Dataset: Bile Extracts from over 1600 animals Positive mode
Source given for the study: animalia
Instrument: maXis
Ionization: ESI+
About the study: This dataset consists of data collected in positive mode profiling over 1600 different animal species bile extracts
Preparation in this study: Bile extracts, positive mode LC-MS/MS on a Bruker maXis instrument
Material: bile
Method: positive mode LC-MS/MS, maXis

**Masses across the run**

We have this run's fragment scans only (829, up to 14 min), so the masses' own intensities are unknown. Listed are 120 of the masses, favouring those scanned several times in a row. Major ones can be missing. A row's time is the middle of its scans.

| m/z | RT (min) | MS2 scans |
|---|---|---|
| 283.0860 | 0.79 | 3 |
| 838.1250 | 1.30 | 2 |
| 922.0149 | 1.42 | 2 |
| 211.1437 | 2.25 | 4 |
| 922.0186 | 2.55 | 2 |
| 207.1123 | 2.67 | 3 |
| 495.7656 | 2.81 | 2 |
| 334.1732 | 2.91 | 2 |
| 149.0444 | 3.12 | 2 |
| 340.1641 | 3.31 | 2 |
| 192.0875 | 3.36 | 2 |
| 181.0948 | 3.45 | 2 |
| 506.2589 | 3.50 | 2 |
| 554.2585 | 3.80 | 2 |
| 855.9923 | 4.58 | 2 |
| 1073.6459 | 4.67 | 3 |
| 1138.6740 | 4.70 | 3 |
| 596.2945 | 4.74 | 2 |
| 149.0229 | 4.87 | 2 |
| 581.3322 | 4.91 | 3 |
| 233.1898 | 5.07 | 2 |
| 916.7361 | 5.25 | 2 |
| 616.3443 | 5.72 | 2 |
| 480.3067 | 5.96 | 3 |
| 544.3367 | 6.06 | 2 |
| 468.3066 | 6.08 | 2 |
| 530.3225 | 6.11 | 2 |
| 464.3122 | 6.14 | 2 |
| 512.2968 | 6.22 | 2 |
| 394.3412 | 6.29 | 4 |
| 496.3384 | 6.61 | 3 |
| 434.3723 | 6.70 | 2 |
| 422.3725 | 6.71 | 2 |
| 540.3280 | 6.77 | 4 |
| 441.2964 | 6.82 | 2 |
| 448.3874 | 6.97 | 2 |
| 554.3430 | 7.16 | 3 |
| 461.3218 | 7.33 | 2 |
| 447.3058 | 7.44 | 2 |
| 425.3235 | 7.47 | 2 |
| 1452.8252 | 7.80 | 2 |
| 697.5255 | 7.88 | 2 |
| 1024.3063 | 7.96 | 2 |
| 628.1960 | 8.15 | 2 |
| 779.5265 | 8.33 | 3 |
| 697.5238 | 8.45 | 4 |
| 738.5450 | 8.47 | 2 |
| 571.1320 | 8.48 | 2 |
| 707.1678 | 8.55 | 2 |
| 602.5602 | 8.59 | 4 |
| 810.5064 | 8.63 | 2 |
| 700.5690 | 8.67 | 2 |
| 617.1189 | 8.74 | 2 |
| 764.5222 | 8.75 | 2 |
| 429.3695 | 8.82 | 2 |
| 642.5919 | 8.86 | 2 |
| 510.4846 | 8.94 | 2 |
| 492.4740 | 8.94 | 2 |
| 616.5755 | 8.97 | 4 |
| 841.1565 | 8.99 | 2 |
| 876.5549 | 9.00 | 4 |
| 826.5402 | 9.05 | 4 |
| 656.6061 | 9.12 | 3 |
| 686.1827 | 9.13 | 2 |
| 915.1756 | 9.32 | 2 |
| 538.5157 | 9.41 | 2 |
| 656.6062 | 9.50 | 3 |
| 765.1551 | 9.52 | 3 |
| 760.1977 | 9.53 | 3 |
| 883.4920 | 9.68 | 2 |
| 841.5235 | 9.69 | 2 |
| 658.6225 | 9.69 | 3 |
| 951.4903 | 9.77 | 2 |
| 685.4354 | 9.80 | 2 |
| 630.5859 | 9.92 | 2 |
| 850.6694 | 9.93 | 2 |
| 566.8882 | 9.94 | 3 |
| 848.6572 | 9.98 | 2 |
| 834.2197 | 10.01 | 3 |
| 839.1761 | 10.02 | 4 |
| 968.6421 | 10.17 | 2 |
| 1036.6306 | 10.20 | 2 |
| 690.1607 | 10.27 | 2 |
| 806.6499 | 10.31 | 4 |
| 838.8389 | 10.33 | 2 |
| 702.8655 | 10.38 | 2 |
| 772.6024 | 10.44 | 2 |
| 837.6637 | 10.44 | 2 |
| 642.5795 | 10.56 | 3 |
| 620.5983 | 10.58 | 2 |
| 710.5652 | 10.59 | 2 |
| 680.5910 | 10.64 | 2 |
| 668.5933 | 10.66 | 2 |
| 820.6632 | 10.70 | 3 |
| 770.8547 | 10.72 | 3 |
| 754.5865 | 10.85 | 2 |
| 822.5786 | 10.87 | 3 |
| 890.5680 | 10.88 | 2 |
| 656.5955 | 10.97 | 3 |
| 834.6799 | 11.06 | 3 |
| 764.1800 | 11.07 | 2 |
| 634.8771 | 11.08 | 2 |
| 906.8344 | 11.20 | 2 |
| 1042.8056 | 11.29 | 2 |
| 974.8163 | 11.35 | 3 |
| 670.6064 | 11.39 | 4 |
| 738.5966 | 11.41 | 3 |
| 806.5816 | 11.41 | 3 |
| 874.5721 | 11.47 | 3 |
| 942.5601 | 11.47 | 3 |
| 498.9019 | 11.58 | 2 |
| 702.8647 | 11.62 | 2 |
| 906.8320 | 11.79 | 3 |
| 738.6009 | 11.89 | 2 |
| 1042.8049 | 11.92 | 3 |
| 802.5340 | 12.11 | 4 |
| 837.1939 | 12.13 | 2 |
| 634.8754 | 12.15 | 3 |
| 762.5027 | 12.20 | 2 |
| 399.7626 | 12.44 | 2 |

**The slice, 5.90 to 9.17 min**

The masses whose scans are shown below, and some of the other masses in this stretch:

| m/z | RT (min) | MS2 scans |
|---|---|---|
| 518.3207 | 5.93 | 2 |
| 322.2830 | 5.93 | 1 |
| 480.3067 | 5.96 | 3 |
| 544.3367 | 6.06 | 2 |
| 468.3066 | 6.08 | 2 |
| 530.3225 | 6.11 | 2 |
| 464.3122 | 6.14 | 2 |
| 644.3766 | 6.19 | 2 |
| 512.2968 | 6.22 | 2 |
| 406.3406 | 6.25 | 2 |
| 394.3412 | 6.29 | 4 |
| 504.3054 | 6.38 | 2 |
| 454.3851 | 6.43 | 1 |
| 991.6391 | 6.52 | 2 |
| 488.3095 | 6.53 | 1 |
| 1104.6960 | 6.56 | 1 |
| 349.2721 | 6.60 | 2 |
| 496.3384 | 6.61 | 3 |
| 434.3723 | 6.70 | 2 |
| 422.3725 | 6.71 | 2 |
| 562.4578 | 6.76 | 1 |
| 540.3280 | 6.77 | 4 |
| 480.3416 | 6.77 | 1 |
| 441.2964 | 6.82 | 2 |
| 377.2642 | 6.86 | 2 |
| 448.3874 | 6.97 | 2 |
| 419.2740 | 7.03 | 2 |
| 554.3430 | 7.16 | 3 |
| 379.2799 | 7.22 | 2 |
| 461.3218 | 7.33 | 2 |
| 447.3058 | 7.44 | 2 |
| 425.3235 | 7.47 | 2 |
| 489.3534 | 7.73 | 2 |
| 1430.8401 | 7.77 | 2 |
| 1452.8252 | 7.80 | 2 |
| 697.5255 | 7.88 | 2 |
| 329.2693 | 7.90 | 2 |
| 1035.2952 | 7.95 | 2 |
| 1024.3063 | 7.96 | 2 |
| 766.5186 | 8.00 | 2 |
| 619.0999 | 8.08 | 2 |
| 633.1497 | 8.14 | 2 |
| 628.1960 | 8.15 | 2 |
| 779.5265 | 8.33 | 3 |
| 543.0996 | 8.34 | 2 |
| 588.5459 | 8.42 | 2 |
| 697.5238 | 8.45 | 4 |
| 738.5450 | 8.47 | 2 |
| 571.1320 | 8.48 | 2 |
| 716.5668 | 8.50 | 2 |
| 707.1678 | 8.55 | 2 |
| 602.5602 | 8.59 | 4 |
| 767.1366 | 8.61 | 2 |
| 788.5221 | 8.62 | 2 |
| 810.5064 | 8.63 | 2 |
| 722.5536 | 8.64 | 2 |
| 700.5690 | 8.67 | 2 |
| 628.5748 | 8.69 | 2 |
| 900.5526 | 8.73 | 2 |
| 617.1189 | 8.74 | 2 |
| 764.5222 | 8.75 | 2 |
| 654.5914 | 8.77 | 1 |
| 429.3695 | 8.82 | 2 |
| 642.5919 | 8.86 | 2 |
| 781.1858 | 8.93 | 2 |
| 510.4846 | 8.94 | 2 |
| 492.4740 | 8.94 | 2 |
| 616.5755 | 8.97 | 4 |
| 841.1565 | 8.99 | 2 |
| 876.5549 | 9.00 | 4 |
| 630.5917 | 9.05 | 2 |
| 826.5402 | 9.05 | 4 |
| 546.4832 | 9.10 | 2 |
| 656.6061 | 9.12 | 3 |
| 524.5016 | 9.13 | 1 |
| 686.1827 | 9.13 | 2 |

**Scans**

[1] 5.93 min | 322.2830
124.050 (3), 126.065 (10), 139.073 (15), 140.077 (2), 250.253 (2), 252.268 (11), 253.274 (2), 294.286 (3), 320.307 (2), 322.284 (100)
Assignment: Best ion formula, uncertain: C19H36N3O+. Estimated probability 0.54.
Peak formulas, by exact mass: m/z 124.050 C5H6N3O+; m/z 126.065 C5H8N3O+; m/z 139.073 C6H9N3O+•; m/z 250.253 C17H32N+ (loss of C2H4N2O); m/z 252.268 C17H34N+ (loss of C2H2N2O); m/z 322.284 C19H36N3O+ (precursor)

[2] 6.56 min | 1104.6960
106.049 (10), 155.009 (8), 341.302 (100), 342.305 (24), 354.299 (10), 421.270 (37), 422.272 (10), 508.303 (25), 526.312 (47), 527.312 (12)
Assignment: Best ion formula, uncertain: C56H104N3O14P2+. This ion alone may not settle the call. Estimated probability 0.86.
Peak formulas, by exact mass: m/z 106.049 C3H8NO3+; m/z 341.302 C21H41O3+

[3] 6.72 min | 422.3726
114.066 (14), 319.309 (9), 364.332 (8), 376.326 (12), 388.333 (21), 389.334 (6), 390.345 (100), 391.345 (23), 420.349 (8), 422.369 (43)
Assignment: Losses from the precursor: CH4O to 390.345. Formula candidates: C25H48N3O2+ 0.45.

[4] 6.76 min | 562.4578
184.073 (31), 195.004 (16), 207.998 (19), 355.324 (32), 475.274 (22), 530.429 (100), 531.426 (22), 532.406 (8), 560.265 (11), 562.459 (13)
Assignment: Losses from the precursor: CH4O to 530.429.

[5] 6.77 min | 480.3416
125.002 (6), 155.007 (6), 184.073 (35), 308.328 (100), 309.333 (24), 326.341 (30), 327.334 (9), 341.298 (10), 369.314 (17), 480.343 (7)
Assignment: Ion C24H51NO6P+, likely [M+H]+ of C24H50NO6P; structure open. Estimated probability 0.77. Likely class: Glycerophospholipids.
Peak formulas, by exact mass: m/z 184.073 C5H15NO4P+; m/z 308.328 C21H42N+; m/z 326.341 C21H44NO+; m/z 480.343 C24H51NO6P+ (precursor)

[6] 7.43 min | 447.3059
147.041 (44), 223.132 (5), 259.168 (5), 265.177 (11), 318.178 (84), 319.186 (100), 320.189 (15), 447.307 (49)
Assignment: Best ion formula, uncertain: C25H44NaO5+. This ion alone may not settle the call. Estimated probability 0.76.
Peak formulas, by exact mass: m/z 147.041 C7H8NaO2+; m/z 223.132 C13H19O3+; m/z 318.178 C17H27NaO4+•; m/z 319.186 C17H28NaO4+

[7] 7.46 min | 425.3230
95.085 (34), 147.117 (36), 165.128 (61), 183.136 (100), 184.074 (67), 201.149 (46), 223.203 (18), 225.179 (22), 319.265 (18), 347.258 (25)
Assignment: Small ions: 165.128 C11H17O+, 147.117 C11H15+, 95.085 C7H11+.

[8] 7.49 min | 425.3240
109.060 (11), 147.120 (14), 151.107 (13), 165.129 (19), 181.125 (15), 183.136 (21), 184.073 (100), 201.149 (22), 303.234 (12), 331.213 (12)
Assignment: Small ions: 151.107 C5H15N2O3+.

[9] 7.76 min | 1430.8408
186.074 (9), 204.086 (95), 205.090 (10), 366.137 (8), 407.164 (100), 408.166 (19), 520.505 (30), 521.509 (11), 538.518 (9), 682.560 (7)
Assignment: Ion C68H124N3O28+, likely [M+H]+ of C68H123N3O28; structure open. Estimated probability 0.97. Likely class: Sphingolipids.
Ranked candidates for C68H123N3O28 [M+H]+: 0.19 Forssman d18:1/16:0, CCCCCCCCCCCCCC=CC(O)C(COC1OC(CO)C(OC2OC(CO)C(OC3OC(CO)C(O)C(OC4OC(CO)C(O)C(OC5OC(CO)C(O)C(O)C5NC(C)=O)C4NC(C)=O)C3O)C(O)C2O)C(O)C1O)NC(=O)CCCCCCCCCCCCCCC; 0.17 i-Forssman d18:1/16:0, CCCCCCCCCCCCCC=CC(O)C(COC1OC(CO)C(OC2OC(CO)C(O)C(OC3OC(CO)C(O)C(OC4OC(CO)C(O)C(OC5OC(CO)C(O)C(O)C5NC(C)=O)C4NC(C)=O)C3O)C2O)C(O)C1O)NC(=O)CCCCCCCCCCCCCCC; 0.04 CCCCCCCCCCCCCC=CC(O)C(COC1OC(CO)C(OC2OC(CO)C(OC3OC(CO)C(O)C(OC4OC(COC5OC(CO)C(O)C(O)C5NC(C)=O)C(O)C(O)C4NC(C)=O)C3O)C(O)C2O)C(O)C1O)NC(=O)CCCCCCCCCCCCCCC; 0.60 none of these
Peak formulas, by exact mass: m/z 186.074 C8H12NO4+; m/z 204.086 C8H14NO5+; m/z 366.137 C14H24NO10+

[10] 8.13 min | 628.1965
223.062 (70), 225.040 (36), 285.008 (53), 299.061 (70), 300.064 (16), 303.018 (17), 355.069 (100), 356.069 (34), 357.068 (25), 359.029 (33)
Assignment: Likely siloxane background ion. Estimated probability 0.95.

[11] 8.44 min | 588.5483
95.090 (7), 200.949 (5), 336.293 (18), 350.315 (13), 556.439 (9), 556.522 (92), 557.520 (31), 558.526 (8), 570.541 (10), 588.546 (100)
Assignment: Losses from the precursor: H2O to 570.541, CH4O to 556.522.

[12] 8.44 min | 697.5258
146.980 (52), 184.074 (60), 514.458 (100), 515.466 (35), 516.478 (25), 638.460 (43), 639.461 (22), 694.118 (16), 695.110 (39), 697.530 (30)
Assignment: Tentatively the lipid SM 34:4;O2 (C39H73N2O6P, [M+H]+). Estimated probability 0.56.
Peak formulas, by exact mass: m/z 514.458 C34H60NO2+; m/z 516.478 C34H62NO2+; m/z 638.460 C37H67O6P+•; m/z 639.461 C36H66NO6P+•; m/z 697.530 C39H74N2O6P+ (precursor)

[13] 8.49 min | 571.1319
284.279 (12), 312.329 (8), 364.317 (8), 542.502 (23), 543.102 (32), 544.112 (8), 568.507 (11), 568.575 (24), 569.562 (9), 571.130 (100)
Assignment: Losses from the precursor: C2H4 to 543.102.

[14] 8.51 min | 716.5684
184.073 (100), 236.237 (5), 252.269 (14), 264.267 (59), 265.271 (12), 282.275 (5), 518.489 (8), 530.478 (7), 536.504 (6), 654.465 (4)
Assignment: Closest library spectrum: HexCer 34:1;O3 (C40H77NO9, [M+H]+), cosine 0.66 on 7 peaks; too weak to name it.

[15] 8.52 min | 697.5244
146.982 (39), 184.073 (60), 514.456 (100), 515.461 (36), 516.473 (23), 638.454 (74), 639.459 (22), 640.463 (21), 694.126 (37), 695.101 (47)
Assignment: Tentatively the lipid SM 32:1;O2 (C37H75N2O6P, [M+Na]+). Estimated probability 0.59.
Peak formulas, by exact mass: m/z 146.982 C2H5NaO4P+; m/z 640.463 C34H68NNaO6P+ (loss of C3H7N)

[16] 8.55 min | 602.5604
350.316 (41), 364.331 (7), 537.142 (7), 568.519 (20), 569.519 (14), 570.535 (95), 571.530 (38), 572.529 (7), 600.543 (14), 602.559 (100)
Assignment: Likely inorganic or metal-containing ion. Estimated probability 0.80.

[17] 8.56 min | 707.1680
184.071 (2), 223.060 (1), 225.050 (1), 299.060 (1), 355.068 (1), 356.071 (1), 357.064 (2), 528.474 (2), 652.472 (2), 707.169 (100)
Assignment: Likely siloxane background ion. A better scan would help confirm this. Estimated probability 0.93.

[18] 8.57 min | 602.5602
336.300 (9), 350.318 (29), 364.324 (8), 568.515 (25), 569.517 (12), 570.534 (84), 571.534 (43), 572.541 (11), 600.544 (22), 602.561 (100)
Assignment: Likely inorganic or metal-containing ion. Estimated probability 0.80.

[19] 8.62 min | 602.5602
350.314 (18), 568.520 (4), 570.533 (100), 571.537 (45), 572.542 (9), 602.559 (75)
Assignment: Likely inorganic or metal-containing ion. Estimated probability 0.80.

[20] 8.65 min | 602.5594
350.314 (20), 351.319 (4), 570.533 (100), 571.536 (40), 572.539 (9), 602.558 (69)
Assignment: Likely inorganic or metal-containing ion. Estimated probability 0.80.

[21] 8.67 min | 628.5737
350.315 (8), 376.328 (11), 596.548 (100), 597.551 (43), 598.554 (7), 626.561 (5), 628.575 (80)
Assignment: Likely inorganic or metal-containing ion. Estimated probability 0.80.

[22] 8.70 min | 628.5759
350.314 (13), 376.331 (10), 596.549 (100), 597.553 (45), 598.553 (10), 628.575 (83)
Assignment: Likely inorganic or metal-containing ion. Estimated probability 0.80.

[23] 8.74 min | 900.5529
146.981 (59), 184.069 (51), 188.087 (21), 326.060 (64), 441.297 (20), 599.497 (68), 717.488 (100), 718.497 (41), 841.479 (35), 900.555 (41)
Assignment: [M+Na]+ of C45H84NO13P; a weak lead is CCCCCC=CCC=CCCCCCCCC(=O)OC(COC(=O)CCCCCCCCCCCCCCC)COP(=O)(O)OCCNCC1(O)OCC(O)C(O)C1O or something close to it. Estimated probability 0.62. Likely class: Glycerophospholipids. A better scan would help confirm this.
Peak formulas, by exact mass: m/z 146.981 C2H5NaO4P+; m/z 841.479 C42H75NaO13P+ (loss of C3H9N); m/z 900.555 C45H84NNaO13P+ (precursor)

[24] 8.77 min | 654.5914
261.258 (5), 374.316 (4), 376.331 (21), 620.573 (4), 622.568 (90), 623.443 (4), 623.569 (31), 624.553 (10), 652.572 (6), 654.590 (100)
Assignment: Losses from the precursor: CH4O to 622.568. Formula candidates: C42H76N3O2+ 0.36.

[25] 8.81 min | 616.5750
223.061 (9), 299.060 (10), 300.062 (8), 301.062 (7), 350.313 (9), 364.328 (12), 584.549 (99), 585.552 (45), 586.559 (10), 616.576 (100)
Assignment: Losses from the precursor: CH4O to 584.549. Formula candidates: C39H74N3O2+ 0.32.

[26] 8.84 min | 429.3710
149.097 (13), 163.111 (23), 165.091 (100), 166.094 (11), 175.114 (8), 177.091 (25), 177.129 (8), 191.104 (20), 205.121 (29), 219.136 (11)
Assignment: Ion C29H49O2+, likely [M+H]+ of C29H48O2; structure open. Estimated probability 0.72. Likely class: Prenol lipids.
Peak formulas, by exact mass: m/z 163.111 C11H15O+; m/z 165.091 C10H13O2+; m/z 177.091 C11H13O2+; m/z 205.121 C13H17O2+; m/z 219.136 C14H19O2+

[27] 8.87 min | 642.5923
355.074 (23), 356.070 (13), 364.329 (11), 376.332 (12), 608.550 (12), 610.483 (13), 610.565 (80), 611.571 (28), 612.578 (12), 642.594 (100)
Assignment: Losses from the precursor: CH4O to 610.565. Formula candidates: C41H76N3O2+ 0.16.

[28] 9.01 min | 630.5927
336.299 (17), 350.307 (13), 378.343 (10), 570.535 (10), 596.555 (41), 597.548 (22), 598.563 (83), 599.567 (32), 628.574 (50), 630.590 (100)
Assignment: Likely inorganic or metal-containing ion. A better scan would help confirm this. Estimated probability 0.77.

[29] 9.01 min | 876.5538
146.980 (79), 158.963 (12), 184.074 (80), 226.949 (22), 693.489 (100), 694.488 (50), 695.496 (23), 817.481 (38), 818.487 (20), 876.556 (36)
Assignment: The ion is C50H80NNaO8P+. Estimated probability 0.95. Likely class: Glycerophospholipids.
Peak formulas, by exact mass: m/z 146.980 C2H5NaO4P+; m/z 818.487 C47H72NaO8P+•; m/z 876.556 C50H80NNaO8P+ (precursor)

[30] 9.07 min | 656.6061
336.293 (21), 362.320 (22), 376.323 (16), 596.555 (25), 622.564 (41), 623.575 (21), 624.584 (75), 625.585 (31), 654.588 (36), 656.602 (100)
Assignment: Formula candidates: C42H78N3O2+ 0.23.

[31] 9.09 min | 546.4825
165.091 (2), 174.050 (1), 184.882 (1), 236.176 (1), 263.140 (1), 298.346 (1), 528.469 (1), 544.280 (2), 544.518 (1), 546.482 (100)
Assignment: Best ion formula, uncertain: C33H65NNaO3+. A better scan would help confirm this.

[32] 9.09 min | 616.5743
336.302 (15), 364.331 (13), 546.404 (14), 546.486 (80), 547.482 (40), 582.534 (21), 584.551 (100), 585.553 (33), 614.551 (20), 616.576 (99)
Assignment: Losses from the precursor: CH4O to 584.551.

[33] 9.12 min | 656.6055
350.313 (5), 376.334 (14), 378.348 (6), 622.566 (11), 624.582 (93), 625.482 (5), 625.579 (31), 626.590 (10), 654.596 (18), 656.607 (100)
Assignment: Losses from the precursor: CH4O to 624.582. Formula candidates: C42H78N3O2+ 0.24.

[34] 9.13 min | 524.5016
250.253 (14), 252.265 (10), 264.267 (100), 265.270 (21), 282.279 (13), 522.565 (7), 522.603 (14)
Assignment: Fragments are those of a ceramide. Mass fits Cer 18:1;O2/15:0, C33H65NO3, as [M+H]+.
Peak formulas, by exact mass: m/z 250.253 C17H32N+; m/z 264.267 C18H34N+; m/z 282.279 C18H36NO+

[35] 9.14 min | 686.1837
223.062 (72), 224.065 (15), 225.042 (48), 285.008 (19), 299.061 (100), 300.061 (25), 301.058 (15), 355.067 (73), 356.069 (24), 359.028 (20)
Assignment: Likely siloxane background ion. Estimated probability 0.95.

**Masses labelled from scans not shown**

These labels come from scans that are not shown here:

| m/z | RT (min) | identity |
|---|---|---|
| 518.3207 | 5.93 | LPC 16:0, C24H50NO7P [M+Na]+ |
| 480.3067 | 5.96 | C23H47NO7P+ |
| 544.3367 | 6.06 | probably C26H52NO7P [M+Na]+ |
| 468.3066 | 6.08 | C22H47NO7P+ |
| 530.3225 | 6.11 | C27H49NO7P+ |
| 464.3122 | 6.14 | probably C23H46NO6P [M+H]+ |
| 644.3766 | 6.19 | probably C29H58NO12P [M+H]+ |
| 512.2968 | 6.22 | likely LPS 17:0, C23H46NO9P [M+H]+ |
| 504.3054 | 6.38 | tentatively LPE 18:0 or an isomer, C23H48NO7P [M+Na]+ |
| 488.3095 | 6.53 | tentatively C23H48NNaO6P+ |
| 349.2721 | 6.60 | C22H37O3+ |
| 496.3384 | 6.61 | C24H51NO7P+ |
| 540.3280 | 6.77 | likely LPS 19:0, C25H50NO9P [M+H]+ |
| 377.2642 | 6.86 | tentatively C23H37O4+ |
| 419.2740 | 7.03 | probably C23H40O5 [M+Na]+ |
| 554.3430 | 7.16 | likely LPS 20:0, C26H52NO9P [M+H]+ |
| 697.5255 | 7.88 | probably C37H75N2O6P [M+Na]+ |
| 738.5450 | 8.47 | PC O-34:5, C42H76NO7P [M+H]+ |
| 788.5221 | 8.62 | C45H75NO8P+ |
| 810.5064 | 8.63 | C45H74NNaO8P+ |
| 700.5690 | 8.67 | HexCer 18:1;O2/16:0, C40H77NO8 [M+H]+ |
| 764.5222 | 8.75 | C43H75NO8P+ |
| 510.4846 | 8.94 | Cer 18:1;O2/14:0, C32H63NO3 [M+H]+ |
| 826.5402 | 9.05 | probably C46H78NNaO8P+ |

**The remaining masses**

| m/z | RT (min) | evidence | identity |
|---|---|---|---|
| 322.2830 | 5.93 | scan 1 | tentatively C19H36N3O+ |
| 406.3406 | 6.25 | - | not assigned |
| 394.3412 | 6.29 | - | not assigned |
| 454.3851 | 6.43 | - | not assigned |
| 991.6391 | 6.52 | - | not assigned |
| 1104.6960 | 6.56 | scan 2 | tentatively C56H104N3O14P2+ |
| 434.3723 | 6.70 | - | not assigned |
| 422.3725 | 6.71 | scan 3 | not assigned |
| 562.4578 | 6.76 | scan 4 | not assigned |
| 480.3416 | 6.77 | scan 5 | probably C24H50NO6P [M+H]+ |
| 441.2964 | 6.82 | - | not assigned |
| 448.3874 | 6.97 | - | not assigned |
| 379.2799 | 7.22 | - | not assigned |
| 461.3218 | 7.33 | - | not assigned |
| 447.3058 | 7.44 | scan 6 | tentatively C25H44NaO5+ |
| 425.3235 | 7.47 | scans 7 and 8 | not assigned |
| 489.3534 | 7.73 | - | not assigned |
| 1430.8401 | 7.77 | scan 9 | probably C68H123N3O28 [M+H]+ |
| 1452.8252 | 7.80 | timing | probably [M+Na]+ of the molecule that gives 1430.8401 (C68H123N3O28) |
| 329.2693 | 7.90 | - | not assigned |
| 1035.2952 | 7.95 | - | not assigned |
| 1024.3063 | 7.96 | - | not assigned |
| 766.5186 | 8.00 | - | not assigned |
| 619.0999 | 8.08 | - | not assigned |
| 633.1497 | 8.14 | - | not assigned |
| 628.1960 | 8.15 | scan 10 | probably a siloxane background ion |
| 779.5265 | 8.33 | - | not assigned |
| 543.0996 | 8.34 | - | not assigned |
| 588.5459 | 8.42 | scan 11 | not assigned |
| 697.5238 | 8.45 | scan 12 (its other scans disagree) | tentatively SM 34:4;O2, C39H73N2O6P [M+H]+ |
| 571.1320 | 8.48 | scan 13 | not assigned |
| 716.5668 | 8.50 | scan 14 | not assigned |
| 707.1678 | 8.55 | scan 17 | probably a siloxane background ion |
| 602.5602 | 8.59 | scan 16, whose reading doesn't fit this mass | not assigned |
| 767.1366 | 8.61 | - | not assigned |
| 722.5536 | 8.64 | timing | probably [M+Na]+ of the molecule that gives 700.5690 (HexCer 18:1;O2/16:0) |
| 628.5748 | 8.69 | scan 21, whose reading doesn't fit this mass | not assigned |
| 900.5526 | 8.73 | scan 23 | tentatively CCCCCC=CCC=CCCCCCCCC(=O)OC(COC(=O)CCCCCCCCCCCCCCC)COP(=O)(O)OCCNCC1(O)OCC(O)C(O)C1O or an isomer, C45H84NO13P [M+Na]+ |
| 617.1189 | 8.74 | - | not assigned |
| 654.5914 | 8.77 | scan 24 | not assigned |
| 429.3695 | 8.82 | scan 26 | probably C29H48O2 [M+H]+ |
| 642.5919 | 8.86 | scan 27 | not assigned |
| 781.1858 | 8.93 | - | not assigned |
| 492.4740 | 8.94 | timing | probably [M+H-H2O]+ of the molecule that gives 510.4846 (Cer 18:1;O2/14:0) |
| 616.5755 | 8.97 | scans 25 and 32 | not assigned |
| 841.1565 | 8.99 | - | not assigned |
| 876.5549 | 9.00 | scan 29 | C50H80NNaO8P+ |
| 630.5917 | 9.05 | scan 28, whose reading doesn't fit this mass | not assigned |
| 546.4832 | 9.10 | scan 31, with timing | probably [M+Na]+ of the molecule that gives 524.5016 (Cer 18:1;O2/15:0) |
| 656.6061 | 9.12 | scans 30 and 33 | not assigned |
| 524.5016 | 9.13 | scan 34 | Cer 18:1;O2/15:0, C33H65NO3 [M+H]+ |
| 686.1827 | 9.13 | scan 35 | probably a siloxane background ion |

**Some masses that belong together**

- At 7.77 min, 2 masses probably come from one molecule, C68H123N3O28: 1430.8401 [M+H]+ and 1452.8252 [M+Na]+.
- At 8.67 min, 2 masses probably come from one molecule, HexCer 18:1;O2/16:0 (C40H77NO8): 700.5690 [M+H]+ and 722.5536 [M+Na]+.
- At 8.94 min, 2 masses probably come from one molecule, Cer 18:1;O2/14:0 (C32H63NO3): 510.4846 [M+H]+ and 492.4740 [M+H-H2O]+.
- At 9.13 min, 2 masses probably come from one molecule, Cer 18:1;O2/15:0 (C33H65NO3): 524.5016 [M+H]+ and 546.4832 [M+Na]+.